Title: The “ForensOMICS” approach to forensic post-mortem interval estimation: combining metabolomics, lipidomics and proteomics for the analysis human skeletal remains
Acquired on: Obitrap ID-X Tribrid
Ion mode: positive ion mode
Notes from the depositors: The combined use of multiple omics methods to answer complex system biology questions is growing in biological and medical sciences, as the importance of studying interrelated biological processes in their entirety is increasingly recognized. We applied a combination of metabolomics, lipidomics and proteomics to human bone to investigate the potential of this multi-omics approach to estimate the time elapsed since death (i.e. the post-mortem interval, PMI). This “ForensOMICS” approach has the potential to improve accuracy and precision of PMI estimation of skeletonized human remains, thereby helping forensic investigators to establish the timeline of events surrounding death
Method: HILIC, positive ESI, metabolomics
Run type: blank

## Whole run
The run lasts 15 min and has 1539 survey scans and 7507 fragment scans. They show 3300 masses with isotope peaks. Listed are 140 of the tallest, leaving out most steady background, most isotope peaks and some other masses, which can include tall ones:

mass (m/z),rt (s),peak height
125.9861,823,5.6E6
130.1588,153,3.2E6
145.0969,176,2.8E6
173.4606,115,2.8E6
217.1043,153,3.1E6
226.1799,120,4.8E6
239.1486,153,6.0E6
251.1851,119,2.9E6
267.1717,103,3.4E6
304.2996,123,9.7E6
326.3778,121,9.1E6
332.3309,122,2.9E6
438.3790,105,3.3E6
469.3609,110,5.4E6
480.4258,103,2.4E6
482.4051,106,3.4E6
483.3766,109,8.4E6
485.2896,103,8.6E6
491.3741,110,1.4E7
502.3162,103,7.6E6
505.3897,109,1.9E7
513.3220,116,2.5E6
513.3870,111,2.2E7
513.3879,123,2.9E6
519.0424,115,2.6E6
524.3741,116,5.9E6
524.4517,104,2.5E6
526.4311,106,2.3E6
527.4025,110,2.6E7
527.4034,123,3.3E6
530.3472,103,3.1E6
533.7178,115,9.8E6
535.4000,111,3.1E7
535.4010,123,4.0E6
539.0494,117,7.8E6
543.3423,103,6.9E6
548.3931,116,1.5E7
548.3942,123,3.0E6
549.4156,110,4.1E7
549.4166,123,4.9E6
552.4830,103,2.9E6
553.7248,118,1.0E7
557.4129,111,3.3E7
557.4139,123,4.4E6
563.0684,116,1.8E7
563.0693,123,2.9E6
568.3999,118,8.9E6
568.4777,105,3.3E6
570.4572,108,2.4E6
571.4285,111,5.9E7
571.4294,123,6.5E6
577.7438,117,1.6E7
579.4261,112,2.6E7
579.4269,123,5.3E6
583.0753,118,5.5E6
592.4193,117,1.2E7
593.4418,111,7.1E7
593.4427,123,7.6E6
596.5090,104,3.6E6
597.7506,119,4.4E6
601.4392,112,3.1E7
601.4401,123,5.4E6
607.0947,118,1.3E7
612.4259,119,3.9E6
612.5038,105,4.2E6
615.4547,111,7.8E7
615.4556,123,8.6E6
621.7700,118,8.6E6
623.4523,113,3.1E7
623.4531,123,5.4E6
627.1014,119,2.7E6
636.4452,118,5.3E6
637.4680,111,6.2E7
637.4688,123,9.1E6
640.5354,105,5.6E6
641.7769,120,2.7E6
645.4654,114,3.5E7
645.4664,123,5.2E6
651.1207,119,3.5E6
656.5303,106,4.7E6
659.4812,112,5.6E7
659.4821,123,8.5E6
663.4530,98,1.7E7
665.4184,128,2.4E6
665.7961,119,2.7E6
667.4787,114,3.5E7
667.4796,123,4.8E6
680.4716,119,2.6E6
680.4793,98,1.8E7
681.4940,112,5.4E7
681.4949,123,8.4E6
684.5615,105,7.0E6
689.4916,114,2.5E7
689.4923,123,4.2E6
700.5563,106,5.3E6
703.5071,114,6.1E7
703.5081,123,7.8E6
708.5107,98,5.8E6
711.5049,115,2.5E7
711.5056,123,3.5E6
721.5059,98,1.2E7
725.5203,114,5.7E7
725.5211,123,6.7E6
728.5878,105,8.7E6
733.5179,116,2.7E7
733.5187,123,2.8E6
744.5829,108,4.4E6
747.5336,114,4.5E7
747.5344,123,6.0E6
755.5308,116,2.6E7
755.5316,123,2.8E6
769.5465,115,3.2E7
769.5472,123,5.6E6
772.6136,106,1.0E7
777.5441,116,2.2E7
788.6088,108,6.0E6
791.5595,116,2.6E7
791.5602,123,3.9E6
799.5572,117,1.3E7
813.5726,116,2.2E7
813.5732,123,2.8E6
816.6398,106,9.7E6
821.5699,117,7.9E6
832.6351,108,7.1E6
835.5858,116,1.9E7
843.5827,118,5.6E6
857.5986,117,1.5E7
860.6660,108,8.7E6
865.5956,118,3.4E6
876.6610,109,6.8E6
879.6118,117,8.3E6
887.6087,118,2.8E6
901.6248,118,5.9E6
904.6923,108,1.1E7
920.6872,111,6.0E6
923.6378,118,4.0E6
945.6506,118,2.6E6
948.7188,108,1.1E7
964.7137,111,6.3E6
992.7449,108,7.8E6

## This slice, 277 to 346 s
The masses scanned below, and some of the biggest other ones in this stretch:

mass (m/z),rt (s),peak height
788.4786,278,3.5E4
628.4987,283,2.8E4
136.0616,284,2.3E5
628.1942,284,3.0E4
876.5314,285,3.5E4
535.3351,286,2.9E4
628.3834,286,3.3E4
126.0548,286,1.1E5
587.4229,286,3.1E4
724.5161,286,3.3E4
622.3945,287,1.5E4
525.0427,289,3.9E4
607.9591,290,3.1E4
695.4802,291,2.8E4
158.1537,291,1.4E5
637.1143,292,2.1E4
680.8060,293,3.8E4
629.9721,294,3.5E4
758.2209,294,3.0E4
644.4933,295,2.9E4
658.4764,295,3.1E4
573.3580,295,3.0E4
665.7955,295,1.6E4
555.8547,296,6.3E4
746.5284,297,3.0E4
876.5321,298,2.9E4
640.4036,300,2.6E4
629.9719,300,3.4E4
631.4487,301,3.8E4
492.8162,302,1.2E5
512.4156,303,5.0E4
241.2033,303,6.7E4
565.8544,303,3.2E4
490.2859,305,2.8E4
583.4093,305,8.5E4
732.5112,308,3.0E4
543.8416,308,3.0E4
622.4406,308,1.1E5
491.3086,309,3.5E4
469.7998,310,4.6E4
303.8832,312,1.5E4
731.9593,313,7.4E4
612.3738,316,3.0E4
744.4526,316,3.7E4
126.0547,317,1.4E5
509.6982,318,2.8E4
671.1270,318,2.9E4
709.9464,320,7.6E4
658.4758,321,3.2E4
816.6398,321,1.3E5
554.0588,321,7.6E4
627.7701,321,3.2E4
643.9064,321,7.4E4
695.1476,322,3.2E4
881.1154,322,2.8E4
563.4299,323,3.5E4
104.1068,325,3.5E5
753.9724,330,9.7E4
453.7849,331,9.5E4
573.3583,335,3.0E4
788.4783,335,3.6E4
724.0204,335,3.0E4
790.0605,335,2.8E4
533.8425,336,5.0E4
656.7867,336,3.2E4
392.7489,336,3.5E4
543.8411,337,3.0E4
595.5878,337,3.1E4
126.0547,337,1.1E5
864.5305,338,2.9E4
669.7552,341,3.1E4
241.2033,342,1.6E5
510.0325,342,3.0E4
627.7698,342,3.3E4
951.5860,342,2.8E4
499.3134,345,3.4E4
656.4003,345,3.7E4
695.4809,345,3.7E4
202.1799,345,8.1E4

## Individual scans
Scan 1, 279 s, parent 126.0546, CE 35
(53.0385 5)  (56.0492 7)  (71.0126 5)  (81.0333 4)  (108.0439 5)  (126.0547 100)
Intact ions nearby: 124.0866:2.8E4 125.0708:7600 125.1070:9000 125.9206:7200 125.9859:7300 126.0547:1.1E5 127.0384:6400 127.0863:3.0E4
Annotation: C6H8NO2+; most likely C6H7NO2 as [M+H]+. No structure assigned.
Peak formulas, by exact mass:
m/z 126.0547 precursor
m/z 108.0439 C6H6NO+ (loss of H2O)
m/z 81.0333 C5H5O+ (loss of CH3NO)
m/z 71.0126 C3H3O2+ (loss of C3H5N)
m/z 56.0492 C3H6N+ (loss of C3H2O2)
m/z 53.0385 C4H5+ (loss of C2H3NO2)

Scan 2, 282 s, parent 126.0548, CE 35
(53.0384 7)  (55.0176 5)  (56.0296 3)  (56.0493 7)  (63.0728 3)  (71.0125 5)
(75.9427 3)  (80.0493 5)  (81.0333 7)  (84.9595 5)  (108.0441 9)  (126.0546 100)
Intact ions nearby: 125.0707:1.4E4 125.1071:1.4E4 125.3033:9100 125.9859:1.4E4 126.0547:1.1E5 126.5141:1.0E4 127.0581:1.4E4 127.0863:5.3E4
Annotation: The ion is C6H8NO2+.
Peak formulas, by exact mass:
m/z 126.0546 precursor
m/z 108.0441 C6H6NO+ (loss of H2O)
m/z 81.0333 C5H5O+ (loss of CH3NO)
m/z 80.0493 C5H6N+ (loss of CH2O2)
m/z 71.0125 C3H3O2+ (loss of C3H5N)
m/z 56.0493 C3H6N+ (loss of C3H2O2)
m/z 55.0176 C3H3O+ (loss of C3H5NO)
m/z 53.0384 C4H5+ (loss of C2H3NO2)

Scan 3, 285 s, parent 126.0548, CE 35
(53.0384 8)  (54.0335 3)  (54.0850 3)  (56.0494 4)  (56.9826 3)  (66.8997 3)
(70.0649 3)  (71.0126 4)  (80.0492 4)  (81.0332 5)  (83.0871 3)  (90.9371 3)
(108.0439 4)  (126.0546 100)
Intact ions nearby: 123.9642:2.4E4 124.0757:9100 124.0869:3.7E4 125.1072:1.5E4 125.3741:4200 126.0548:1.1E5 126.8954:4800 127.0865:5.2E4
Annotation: C6H8NO2+; most likely C6H7NO2 as [M+H]+. No structure assigned.
Peak formulas, by exact mass:
m/z 126.0546 precursor
m/z 108.0439 C6H6NO+ (loss of H2O)
m/z 81.0332 C5H5O+ (loss of CH3NO)
m/z 80.0492 C5H6N+ (loss of CH2O2)
m/z 71.0126 C3H3O2+ (loss of C3H5N)
m/z 70.0649 C4H8N+ (loss of C2O2)
m/z 56.0494 C3H6N+ (loss of C3H2O2)
m/z 54.0335 C3H4N+ (loss of C3H4O2)
m/z 53.0384 C4H5+ (loss of C2H3NO2)
Possible structures for C6H7NO2 [M+H]+ (probability):
2-methyl-4H-1,4-oxazepin-5-one, CC1=CNC(=O)C=CO1, p=0.06
Cc1c[nH]c(=O)cc1O, p=0.04
4-hydroxy-3-methyl-1H-pyridin-2-one, Cc1c(O)cc[nH]c1=O, p=0.03
other, p=0.87

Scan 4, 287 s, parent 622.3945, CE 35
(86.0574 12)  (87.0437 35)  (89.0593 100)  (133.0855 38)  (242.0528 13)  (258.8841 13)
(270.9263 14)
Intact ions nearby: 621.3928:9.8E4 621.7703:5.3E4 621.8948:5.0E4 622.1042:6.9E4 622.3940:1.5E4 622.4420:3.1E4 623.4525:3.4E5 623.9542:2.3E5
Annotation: C27H60NO14+; most likely C27H56O14 as [M+NH4]+. No structure assigned. Class: Organooxygen compounds.
Peak formulas, by exact mass:
m/z 133.0855 C6H13O3+
m/z 89.0593 C4H9O2+
m/z 87.0437 C4H7O2+

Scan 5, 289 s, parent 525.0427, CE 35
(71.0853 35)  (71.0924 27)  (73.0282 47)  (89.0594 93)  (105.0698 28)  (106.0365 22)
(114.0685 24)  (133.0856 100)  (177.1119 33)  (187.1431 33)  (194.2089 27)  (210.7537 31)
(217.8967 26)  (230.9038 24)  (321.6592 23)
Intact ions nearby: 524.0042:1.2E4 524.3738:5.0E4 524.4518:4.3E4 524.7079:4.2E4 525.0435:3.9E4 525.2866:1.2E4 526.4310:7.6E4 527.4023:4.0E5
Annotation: No annotation. The spectrum may be mixed.

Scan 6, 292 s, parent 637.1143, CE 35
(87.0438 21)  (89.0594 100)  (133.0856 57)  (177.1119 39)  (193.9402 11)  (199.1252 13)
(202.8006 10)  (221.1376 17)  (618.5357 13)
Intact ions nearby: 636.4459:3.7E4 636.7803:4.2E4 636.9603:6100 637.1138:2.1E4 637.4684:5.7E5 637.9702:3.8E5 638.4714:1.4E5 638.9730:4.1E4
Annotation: Not annotated. The spectrum may be mixed.

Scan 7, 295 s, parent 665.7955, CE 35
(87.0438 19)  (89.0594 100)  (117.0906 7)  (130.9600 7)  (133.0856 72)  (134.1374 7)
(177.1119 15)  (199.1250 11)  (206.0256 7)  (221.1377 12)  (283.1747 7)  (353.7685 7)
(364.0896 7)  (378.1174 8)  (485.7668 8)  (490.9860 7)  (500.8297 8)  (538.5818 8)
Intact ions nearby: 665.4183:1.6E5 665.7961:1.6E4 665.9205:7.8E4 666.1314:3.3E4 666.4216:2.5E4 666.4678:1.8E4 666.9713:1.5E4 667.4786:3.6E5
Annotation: Unassigned. The spectrum may be mixed.

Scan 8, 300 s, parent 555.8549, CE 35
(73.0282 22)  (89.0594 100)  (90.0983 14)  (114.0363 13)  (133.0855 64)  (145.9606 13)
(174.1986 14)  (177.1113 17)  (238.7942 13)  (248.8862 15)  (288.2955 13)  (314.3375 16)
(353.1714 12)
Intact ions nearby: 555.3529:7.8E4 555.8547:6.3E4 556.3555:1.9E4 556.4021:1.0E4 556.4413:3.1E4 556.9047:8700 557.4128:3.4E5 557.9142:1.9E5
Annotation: No annotation. The spectrum may be mixed.

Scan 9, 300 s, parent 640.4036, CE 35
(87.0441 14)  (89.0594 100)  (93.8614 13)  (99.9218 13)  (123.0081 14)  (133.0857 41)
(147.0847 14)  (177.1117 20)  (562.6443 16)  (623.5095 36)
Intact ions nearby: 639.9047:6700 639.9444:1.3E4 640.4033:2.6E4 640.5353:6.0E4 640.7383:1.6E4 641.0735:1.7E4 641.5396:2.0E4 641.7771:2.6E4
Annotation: No confident match or formula. The spectrum may be mixed.

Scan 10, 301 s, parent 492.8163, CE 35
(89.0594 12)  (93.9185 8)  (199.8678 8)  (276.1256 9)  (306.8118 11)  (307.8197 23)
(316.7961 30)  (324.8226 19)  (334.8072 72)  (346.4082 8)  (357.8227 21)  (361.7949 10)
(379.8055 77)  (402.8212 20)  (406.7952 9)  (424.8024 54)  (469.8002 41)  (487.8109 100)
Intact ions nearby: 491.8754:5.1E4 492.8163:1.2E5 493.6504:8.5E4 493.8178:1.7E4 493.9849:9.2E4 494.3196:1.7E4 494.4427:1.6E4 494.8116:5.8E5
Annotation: Reads as inorganic or metal-containing ion.

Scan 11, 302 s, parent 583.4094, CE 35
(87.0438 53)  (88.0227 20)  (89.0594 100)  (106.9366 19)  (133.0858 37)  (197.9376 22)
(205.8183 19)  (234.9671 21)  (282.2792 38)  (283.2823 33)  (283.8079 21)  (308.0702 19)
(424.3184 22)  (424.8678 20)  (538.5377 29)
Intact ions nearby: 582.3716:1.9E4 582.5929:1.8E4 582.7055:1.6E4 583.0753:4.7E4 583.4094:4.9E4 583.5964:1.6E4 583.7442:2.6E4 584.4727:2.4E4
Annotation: Unknown. The spectrum may be mixed.

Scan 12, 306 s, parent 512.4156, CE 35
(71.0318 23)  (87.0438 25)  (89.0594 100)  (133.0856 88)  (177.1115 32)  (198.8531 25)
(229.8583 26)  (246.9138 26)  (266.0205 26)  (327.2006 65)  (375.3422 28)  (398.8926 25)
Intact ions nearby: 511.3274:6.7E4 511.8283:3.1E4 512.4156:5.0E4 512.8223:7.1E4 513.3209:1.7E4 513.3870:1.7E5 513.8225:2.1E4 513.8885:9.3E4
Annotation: C26H58NO8+; most likely C26H54O8 as [M+NH4]+. No structure assigned.
Peak formulas, by exact mass:
m/z 375.3422 C22H47O4+
m/z 327.2006 C14H31O8+
m/z 177.1115 C8H17O4+
m/z 133.0856 C6H13O3+
m/z 89.0594 C4H9O2+
m/z 87.0438 C4H7O2+

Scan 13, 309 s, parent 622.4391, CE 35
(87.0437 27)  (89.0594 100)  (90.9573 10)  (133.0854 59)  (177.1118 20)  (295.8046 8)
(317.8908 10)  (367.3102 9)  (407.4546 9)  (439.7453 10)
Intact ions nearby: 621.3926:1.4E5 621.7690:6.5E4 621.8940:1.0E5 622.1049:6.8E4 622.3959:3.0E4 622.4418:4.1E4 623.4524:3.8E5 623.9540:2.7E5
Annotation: Best ion formula, uncertain: C32H62NO10+. What was isolated is the M+2 isotope of that ion. The spectrum may be mixed.

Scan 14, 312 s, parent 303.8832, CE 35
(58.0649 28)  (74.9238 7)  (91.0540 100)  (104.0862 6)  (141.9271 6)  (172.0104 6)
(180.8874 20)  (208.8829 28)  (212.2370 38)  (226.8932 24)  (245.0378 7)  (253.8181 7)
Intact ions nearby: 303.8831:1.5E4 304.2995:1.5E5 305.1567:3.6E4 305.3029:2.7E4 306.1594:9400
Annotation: Not annotated. The spectrum may be mixed.

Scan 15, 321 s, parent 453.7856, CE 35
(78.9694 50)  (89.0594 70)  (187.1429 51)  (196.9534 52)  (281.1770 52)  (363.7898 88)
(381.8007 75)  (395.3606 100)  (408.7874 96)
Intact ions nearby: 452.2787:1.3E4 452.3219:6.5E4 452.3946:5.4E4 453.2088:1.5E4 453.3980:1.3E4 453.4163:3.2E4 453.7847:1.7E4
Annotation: Reads as inorganic or metal-containing ion. A better scan would help confirm this. The spectrum may be mixed.

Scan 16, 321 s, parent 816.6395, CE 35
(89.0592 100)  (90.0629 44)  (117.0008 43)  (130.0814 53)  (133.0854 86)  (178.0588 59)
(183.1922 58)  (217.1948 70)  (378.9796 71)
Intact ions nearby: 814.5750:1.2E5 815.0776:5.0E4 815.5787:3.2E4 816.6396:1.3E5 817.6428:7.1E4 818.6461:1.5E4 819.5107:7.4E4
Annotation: Best ion formula, uncertain: C42H90NO13+. A better scan would help confirm this.

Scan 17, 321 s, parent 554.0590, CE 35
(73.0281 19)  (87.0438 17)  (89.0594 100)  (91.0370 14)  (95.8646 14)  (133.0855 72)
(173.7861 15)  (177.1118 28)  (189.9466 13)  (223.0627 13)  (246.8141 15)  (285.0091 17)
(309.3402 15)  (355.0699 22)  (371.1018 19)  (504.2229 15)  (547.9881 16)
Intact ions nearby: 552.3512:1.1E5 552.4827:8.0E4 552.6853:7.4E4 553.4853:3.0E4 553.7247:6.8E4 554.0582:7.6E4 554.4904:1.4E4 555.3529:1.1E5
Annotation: Unknown. The spectrum may be mixed.

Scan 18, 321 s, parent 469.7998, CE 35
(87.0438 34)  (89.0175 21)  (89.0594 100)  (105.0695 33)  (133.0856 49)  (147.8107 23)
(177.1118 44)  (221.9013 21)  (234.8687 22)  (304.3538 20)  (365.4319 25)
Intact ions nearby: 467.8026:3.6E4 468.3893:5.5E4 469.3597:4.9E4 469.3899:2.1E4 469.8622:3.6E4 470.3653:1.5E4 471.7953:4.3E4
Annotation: No annotation.

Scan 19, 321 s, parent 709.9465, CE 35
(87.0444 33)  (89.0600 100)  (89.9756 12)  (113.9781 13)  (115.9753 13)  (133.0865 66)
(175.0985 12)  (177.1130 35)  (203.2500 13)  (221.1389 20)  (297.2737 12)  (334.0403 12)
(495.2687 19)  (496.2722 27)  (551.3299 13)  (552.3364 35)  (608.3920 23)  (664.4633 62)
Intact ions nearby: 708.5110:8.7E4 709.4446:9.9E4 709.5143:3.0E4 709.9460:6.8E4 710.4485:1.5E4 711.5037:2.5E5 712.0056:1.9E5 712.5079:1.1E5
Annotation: No confident match or formula. The spectrum may be mixed.

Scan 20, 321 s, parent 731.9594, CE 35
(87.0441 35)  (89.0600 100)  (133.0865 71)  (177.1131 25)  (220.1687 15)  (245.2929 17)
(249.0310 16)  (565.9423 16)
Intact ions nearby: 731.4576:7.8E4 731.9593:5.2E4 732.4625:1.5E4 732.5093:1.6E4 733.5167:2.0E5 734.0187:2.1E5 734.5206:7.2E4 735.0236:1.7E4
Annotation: No confident match or formula. The spectrum may be mixed.

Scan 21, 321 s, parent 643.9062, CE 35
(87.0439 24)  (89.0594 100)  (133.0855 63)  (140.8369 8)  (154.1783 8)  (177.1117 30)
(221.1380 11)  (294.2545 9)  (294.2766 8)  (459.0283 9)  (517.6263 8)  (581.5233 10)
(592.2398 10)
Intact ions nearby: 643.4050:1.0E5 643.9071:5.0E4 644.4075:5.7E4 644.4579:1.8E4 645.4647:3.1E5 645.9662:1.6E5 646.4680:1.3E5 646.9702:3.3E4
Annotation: Not annotated. The spectrum may be mixed.

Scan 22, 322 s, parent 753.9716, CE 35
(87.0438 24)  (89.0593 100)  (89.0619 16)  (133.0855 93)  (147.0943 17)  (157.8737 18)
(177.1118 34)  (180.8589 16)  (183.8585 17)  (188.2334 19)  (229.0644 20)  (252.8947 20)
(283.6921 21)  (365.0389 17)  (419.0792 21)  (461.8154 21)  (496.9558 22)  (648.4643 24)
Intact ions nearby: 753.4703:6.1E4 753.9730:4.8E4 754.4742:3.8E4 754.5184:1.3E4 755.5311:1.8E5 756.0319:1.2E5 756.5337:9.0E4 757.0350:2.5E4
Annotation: Not annotated. The spectrum may be mixed.

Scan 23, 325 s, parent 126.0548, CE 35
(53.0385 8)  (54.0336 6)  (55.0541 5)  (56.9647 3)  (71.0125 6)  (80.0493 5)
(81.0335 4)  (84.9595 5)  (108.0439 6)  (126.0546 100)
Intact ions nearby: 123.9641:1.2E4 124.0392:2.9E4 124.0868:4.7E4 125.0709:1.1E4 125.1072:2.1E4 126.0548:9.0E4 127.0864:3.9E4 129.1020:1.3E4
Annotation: C6H8NO2+; most likely C6H7NO2 as [M+H]+. No structure assigned.
Peak formulas, by exact mass:
m/z 126.0546 precursor
m/z 108.0439 C6H6NO+ (loss of H2O)
m/z 81.0335 C5H5O+ (loss of CH3NO)
m/z 80.0493 C5H6N+ (loss of CH2O2)
m/z 71.0125 C3H3O2+ (loss of C3H5N)
m/z 55.0541 C4H7+ (loss of C2HNO2)
m/z 54.0336 C3H4N+ (loss of C3H4O2)
m/z 53.0385 C4H5+ (loss of C2H3NO2)
Possible structures for C6H7NO2 [M+H]+ (probability):
2-methyl-4H-1,4-oxazepin-5-one, CC1=CNC(=O)C=CO1, p=0.06
Cc1c[nH]c(=O)cc1O, p=0.04
4-hydroxy-3-methyl-1H-pyridin-2-one, Cc1c(O)cc[nH]c1=O, p=0.03
other, p=0.87

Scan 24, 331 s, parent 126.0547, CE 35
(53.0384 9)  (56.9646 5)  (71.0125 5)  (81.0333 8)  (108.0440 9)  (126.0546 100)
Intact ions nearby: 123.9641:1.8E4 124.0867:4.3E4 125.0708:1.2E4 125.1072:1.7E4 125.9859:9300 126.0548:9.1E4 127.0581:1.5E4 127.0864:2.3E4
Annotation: C6H8NO2+; most likely C6H7NO2 as [M+H]+. No structure assigned.
Peak formulas, by exact mass:
m/z 126.0546 precursor
m/z 108.0440 C6H6NO+ (loss of H2O)
m/z 81.0333 C5H5O+ (loss of CH3NO)
m/z 71.0125 C3H3O2+ (loss of C3H5N)
m/z 53.0384 C4H5+ (loss of C2H3NO2)
Possible structures for C6H7NO2 [M+H]+ (probability):
6-(hydroxymethyl)pyridin-3-ol, OCc1ccc(O)cn1, p=0.36
4-Aminocatechol, Nc1ccc(O)c(O)c1, p=0.04
aminohydroquinone, Nc1cc(O)ccc1O, p=0.04
other, p=0.56

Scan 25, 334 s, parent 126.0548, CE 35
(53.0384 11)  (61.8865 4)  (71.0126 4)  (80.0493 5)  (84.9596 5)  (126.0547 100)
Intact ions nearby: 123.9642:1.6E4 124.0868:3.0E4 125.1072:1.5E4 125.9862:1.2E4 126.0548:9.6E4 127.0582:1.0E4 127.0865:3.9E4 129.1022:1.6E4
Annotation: The ion is C6H8NO2+.
Peak formulas, by exact mass:
m/z 126.0547 precursor
m/z 80.0493 C5H6N+ (loss of CH2O2)
m/z 71.0126 C3H3O2+ (loss of C3H5N)
m/z 53.0384 C4H5+ (loss of C2H3NO2)
Possible structures for C6H7NO2 [M+H]+ (probability):
4-Aminocatechol, Nc1ccc(O)c(O)c1, p=0.18
3,6-Dihydronicotinic acid, O=C(O)C1C=CCN=C1, p=0.08
3-aminobenzene-1,2-diol, Nc1cccc(O)c1O, p=0.06
other, p=0.68

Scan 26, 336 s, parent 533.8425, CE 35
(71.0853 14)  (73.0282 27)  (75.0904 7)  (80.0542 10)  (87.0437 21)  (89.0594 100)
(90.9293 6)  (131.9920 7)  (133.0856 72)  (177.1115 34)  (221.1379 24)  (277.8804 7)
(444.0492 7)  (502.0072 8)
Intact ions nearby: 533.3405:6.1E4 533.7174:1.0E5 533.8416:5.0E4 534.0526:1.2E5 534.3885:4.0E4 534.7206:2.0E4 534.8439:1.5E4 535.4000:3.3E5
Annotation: Unassigned. The spectrum may be mixed.

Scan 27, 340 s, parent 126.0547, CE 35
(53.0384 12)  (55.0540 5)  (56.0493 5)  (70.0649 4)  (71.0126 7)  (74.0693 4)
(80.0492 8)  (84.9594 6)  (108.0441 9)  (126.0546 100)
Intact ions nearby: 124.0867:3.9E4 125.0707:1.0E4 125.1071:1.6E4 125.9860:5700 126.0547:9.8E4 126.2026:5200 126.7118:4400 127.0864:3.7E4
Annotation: C6H8NO2+; most likely C6H7NO2 as [M+H]+. No structure assigned.
Peak formulas, by exact mass:
m/z 126.0546 precursor
m/z 108.0441 C6H6NO+ (loss of H2O)
m/z 80.0492 C5H6N+ (loss of CH2O2)
m/z 71.0126 C3H3O2+ (loss of C3H5N)
m/z 70.0649 C4H8N+ (loss of C2O2)
m/z 56.0493 C3H6N+ (loss of C3H2O2)
m/z 55.0540 C4H7+ (loss of C2HNO2)
m/z 53.0384 C4H5+ (loss of C2H3NO2)
Possible structures for C6H7NO2 [M+H]+ (probability):
2-methyl-4H-1,4-oxazepin-5-one, CC1=CNC(=O)C=CO1, p=0.06
Cc1c[nH]c(=O)cc1O, p=0.04
4-hydroxy-3-methyl-1H-pyridin-2-one, Cc1c(O)cc[nH]c1=O, p=0.03
other, p=0.87

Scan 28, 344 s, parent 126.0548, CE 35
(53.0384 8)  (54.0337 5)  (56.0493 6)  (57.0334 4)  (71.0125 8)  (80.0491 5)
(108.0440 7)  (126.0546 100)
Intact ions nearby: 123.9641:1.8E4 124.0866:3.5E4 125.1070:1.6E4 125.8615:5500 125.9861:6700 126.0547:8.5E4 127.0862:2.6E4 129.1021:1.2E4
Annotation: C6H8NO2+; most likely C6H7NO2 as [M+H]+. No structure assigned.
Peak formulas, by exact mass:
m/z 126.0546 precursor
m/z 108.0440 C6H6NO+ (loss of H2O)
m/z 80.0491 C5H6N+ (loss of CH2O2)
m/z 71.0125 C3H3O2+ (loss of C3H5N)
m/z 57.0334 C3H5O+ (loss of C3H3NO)
m/z 56.0493 C3H6N+ (loss of C3H2O2)
m/z 54.0337 C3H4N+ (loss of C3H4O2)
m/z 53.0384 C4H5+ (loss of C2H3NO2)
Possible structures for C6H7NO2 [M+H]+ (probability):
2-methyl-4H-1,4-oxazepin-5-one, CC1=CNC(=O)C=CO1, p=0.06
Cc1occc(=O)c1N (in silico), p=0.04
Cc1c(N)occc1=O (in silico), p=0.03
other, p=0.87

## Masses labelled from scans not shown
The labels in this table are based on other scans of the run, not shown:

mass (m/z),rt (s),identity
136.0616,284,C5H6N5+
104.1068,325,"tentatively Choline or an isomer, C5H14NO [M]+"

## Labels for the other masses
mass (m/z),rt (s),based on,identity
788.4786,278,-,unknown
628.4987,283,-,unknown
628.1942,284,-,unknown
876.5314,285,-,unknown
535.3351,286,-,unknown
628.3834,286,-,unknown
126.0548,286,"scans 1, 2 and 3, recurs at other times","probably C6H7NO2 [M+H]+ (perhaps background, or a peak's tail)"
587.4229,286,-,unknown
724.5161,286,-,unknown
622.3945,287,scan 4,probably C27H56O14 [M+NH4]+
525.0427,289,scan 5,unknown
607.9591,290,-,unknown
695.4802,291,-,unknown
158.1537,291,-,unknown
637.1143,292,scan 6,unknown
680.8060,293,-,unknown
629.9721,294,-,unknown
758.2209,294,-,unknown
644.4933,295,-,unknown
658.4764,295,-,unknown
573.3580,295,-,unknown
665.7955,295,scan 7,unknown
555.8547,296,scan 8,unknown
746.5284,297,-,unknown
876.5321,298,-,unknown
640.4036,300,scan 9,unknown
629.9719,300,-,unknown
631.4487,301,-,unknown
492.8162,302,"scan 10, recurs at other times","probably an inorganic or metal-containing ion (perhaps background, or a peak's tail)"
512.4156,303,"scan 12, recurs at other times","probably C26H54O8 [M+NH4]+ (perhaps background, or a peak's tail)"
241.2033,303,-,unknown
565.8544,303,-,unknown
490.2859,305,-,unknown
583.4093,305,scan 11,unknown
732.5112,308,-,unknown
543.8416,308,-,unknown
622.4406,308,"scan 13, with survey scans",probably an isotope peak of 622.1041
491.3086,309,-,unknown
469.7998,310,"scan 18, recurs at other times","unknown (perhaps background, or a peak's tail)"
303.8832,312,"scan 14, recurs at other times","unknown (perhaps background, or a peak's tail)"
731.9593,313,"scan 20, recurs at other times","unknown (perhaps background, or a peak's tail)"
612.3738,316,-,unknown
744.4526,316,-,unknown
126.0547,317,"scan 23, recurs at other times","probably C6H7NO2 [M+H]+ (perhaps background, or a peak's tail)"
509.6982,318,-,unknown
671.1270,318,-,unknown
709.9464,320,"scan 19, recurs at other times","unknown (perhaps background, or a peak's tail)"
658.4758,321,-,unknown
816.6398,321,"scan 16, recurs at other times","tentatively C42H90NO13+ (perhaps background, or a peak's tail)"
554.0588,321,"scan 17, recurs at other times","unknown (perhaps background, or a peak's tail)"
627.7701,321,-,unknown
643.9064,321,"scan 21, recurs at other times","unknown (perhaps background, or a peak's tail)"
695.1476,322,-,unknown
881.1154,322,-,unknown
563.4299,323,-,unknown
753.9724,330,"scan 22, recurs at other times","unknown (perhaps background, or a peak's tail)"
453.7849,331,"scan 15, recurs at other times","probably an inorganic or metal-containing ion (perhaps background, or a peak's tail)"
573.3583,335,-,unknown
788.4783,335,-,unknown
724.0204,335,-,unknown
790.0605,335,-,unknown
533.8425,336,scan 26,unknown
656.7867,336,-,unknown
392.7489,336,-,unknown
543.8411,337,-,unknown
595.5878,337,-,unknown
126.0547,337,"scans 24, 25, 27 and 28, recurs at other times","probably C6H7NO2 [M+H]+ (perhaps background, or a peak's tail)"
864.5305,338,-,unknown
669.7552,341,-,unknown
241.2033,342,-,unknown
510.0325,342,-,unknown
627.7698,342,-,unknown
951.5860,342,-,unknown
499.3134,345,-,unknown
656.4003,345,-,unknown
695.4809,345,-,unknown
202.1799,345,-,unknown